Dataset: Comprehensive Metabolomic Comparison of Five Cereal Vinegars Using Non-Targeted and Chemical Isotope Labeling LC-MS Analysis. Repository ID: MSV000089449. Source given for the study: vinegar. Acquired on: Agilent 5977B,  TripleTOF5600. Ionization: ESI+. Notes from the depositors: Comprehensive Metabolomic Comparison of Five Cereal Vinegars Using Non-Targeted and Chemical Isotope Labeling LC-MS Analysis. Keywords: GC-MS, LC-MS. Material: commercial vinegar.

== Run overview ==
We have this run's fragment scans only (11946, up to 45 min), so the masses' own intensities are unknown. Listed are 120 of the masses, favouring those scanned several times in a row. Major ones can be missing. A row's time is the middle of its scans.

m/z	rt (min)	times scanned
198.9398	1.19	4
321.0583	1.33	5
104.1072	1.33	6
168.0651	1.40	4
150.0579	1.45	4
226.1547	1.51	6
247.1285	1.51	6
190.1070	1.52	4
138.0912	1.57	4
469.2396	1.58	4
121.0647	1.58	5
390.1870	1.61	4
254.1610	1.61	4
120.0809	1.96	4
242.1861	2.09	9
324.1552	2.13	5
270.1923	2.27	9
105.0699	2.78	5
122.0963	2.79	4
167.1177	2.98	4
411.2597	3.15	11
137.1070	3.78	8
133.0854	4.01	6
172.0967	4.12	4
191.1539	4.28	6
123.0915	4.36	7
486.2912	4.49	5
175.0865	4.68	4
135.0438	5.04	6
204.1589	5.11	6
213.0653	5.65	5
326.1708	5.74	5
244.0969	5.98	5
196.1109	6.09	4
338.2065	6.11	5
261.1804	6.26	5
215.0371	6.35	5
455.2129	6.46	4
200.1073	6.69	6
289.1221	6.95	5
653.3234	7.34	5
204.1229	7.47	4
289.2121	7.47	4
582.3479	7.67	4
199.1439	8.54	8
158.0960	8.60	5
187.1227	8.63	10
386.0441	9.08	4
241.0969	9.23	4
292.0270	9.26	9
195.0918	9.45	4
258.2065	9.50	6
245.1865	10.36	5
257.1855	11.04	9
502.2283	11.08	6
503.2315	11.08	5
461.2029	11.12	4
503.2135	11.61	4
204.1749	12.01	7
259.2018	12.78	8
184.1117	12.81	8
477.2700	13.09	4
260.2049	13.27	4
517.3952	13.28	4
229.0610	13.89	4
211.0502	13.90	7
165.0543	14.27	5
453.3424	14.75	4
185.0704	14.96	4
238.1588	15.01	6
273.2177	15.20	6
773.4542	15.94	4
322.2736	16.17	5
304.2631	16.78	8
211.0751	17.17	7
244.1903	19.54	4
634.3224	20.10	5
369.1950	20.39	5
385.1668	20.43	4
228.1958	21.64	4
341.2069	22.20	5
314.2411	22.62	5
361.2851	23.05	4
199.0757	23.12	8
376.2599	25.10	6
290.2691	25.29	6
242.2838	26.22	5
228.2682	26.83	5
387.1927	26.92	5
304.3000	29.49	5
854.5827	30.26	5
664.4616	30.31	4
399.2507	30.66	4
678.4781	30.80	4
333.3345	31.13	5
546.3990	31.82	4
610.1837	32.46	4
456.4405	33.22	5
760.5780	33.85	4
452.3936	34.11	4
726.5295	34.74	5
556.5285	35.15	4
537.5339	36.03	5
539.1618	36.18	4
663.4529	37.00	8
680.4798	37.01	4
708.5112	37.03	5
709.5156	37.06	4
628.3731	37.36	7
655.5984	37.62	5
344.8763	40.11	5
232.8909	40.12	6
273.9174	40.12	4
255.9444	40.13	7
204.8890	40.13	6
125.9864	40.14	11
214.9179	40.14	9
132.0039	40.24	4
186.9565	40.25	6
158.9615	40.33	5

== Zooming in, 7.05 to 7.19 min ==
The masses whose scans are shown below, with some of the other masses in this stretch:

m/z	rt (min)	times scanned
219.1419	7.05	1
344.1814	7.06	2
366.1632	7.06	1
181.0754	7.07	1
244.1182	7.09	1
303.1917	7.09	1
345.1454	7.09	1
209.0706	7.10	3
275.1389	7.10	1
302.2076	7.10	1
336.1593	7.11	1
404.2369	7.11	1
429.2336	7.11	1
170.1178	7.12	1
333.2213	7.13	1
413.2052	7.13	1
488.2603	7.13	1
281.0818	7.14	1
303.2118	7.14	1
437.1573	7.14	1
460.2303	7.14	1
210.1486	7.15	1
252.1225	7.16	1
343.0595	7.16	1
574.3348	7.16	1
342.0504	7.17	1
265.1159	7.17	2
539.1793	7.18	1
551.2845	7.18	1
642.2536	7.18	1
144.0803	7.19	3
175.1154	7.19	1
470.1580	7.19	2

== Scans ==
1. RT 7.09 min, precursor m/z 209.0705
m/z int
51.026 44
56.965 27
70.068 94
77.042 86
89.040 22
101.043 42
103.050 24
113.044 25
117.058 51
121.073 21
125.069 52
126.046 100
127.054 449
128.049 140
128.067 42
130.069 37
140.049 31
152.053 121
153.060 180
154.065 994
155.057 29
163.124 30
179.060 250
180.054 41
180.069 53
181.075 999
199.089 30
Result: The ion is C13H9N2O+. (p = 0.99).
Annotated peaks:
- m/z 181.075 C12H9N2+ loss of CO
- m/z 179.060 C12H7N2+ loss of CH2O
- m/z 154.065 C11H8N+ loss of C2HNO
- m/z 127.054 C10H7+ loss of C3H2N2O

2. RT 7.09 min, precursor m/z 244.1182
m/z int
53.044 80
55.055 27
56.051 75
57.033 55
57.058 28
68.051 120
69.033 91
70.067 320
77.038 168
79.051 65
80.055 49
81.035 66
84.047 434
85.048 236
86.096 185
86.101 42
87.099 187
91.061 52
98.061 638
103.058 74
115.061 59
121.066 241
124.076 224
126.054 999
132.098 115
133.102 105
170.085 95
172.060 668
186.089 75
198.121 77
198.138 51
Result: Precursor loses C6H10O4 to 98.061. By mass alone: 121.066 C8H9O+, 98.061 C5H8NO+, 86.096 C5H12N+, 81.035 C5H5O+, 77.038 C6H5+, 68.051 C4H6N+, 57.033 C3H5O+. Possible markers: 86.096 (leucine or isoleucine immonium). Formula candidates: C11H18NO5+, score 0.38. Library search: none.

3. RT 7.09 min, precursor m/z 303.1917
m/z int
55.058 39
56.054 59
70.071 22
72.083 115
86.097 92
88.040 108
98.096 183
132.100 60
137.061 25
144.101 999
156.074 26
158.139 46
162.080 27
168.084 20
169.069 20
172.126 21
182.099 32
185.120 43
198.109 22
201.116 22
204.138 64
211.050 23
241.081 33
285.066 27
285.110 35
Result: By mass alone: 98.096 C6H12N+, 88.040 C3H6NO2+, 86.097 C5H12N+. Formula: undetermined. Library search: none.

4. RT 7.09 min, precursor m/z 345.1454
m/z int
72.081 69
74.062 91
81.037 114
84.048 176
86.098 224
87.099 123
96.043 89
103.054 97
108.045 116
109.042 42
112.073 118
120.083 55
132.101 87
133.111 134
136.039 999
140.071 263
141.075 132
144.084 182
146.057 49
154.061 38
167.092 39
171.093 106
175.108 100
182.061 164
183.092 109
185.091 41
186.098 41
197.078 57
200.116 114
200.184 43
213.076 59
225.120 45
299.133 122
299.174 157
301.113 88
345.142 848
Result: By mass alone: 108.045 C6H6NO+, 103.054 C8H7+, 72.081 C4H10N+. Formula: undetermined. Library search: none.

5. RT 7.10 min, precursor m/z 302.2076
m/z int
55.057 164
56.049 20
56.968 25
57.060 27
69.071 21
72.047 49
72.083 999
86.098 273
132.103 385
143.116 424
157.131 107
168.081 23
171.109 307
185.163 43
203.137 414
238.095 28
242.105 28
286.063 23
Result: Ion formula probably C14H28N3O4+. This spectrum alone may not be enough to confirm it. Much of the strong signal is not assigned to this ion.

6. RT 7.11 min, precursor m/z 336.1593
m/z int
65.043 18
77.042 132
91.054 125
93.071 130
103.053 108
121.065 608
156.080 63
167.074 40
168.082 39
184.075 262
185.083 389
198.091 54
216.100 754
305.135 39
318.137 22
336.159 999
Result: By mass alone: 93.071 C7H9+, 91.054 C7H7+. Possible markers: 91.054 (benzyl or tropylium). Formula: undetermined. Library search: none.

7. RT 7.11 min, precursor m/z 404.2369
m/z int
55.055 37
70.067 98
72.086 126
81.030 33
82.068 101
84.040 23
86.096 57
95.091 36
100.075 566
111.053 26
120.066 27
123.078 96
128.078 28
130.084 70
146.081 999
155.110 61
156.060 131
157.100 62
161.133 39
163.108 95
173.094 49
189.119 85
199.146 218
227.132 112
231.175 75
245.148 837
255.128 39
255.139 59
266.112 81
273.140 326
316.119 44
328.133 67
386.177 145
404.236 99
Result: By mass alone: 146.081 C6H12NO3+, 86.096 C5H12N+. Formula: undetermined. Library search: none.

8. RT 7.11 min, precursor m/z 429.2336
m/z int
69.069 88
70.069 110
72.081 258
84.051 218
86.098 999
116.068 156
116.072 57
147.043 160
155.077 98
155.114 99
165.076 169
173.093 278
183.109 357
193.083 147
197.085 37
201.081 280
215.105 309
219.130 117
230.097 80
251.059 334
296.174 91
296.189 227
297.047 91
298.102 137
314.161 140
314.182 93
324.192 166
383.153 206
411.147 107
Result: By mass alone: 72.081 C4H10N+, 69.069 C5H9+. Formula: undetermined. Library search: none.

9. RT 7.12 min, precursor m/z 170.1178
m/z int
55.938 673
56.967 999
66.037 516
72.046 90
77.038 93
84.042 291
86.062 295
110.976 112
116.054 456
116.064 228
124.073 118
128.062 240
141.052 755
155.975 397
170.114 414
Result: Ion formula probably C9H16NO2+.

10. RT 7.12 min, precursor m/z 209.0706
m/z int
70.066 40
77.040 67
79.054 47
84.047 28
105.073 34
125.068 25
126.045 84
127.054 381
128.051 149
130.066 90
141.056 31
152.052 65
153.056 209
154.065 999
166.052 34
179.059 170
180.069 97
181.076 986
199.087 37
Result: The ion is C13H9N2O+. (p = 0.99).
Annotated peaks:
- m/z 181.076 C12H9N2+ loss of CO
- m/z 154.065 C11H8N+ loss of C2HNO
- m/z 128.051 C9H6N+ loss of C4H3NO
- m/z 127.054 C10H7+ loss of C3H2N2O

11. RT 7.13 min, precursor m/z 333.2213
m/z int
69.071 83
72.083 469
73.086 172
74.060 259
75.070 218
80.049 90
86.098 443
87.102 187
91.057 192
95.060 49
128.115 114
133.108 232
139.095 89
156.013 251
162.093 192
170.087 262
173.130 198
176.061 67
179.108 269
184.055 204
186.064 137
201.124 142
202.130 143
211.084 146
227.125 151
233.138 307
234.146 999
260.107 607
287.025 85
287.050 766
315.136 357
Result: By mass alone: 80.049 C5H6N+, 74.060 C3H8NO+, 69.071 C5H9+. Formula: undetermined. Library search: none.

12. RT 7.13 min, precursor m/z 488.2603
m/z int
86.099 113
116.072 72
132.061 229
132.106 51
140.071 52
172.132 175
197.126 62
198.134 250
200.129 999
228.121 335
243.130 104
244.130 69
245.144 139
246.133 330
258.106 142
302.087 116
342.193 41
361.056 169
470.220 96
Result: By mass alone: 140.071 C7H10NO2+, 116.072 C5H10NO2+. Formula: undetermined. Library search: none.

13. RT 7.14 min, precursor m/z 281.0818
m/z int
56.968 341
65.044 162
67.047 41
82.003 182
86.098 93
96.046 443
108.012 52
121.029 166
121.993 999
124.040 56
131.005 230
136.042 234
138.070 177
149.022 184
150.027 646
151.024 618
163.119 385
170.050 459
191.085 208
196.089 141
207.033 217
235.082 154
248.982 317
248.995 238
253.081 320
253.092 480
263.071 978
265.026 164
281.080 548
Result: By mass alone: 124.040 C6H6NO2+, 86.098 C5H12N+. Formula: undetermined. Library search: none.

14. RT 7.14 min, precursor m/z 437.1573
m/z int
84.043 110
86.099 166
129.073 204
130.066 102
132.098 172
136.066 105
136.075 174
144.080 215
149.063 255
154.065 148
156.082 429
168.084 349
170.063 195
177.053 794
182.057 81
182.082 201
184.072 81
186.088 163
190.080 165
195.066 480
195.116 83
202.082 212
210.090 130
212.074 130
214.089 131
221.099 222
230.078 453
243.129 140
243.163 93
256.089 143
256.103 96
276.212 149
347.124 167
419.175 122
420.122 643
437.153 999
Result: By mass alone: 156.082 C11H10N+, 130.066 C9H8N+. Formula: undetermined. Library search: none.

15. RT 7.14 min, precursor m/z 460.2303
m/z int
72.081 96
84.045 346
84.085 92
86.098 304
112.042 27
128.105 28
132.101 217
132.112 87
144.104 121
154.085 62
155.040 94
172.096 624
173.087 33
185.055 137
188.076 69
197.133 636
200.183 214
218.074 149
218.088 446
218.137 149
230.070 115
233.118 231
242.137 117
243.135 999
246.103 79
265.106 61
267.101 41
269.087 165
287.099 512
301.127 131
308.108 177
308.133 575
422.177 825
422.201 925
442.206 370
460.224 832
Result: By mass alone: 84.045 C4H6NO+, 72.081 C4H10N+. Possible markers: 84.045 (glutamate or glutamine fragment). Formula: undetermined. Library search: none.

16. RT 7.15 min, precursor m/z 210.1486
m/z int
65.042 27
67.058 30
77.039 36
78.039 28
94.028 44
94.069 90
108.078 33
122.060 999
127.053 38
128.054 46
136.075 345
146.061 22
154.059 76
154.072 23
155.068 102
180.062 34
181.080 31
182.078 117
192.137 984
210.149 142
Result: Ion formula probably C12H20NO2+. (p = 0.62).
Annotated peaks:
- m/z 210.149 C12H20NO2+ precursor
- m/z 136.075 C8H10NO+ loss of C4H10O
- m/z 122.060 C7H8NO+ loss of C5H12O

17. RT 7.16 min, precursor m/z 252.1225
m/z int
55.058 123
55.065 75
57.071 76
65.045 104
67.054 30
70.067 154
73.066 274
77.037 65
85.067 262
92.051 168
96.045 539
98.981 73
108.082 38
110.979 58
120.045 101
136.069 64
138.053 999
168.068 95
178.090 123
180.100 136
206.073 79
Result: Ion C13H18NO4+, likely [M+H]+ of C13H17NO4; structure open.

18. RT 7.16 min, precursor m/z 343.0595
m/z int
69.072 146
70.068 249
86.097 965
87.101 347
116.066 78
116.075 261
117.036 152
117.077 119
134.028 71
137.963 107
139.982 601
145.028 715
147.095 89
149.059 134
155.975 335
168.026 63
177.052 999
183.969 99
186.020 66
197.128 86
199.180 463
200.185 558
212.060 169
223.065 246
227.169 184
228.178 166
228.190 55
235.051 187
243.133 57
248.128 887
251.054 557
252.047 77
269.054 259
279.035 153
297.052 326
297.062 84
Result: Precursor loses C8H13NO5 to 139.982. By mass alone: 86.097 C5H12N+. Possible markers: 86.097 (leucine or isoleucine immonium). Formula: undetermined. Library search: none.

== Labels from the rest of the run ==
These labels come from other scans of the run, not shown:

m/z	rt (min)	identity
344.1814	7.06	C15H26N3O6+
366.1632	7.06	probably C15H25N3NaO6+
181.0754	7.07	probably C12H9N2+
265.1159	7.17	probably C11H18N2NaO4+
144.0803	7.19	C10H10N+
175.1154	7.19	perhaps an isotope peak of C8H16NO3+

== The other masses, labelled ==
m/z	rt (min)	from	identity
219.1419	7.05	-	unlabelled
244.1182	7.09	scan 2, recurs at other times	unlabelled (perhaps background, or a peak's tail)
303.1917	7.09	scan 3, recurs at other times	unlabelled (perhaps background, or a peak's tail)
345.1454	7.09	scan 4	unlabelled
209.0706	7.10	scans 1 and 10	C13H9N2O+
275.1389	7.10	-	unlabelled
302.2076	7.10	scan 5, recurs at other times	tentatively C14H28N3O4+ (the spectrum may be mixed) (perhaps background, or a peak's tail)
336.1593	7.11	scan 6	unlabelled
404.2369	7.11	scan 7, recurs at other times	unlabelled (perhaps background, or a peak's tail)
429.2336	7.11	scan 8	unlabelled
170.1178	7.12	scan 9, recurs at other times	tentatively C9H16NO2+ (perhaps background, or a peak's tail)
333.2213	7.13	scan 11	unlabelled
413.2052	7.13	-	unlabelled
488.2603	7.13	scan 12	unlabelled
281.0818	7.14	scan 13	unlabelled
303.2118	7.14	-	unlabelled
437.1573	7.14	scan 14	unlabelled
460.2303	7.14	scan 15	unlabelled
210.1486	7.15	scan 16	tentatively C12H20NO2+
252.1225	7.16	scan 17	probably C13H17NO4 [M+H]+
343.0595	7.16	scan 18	unlabelled
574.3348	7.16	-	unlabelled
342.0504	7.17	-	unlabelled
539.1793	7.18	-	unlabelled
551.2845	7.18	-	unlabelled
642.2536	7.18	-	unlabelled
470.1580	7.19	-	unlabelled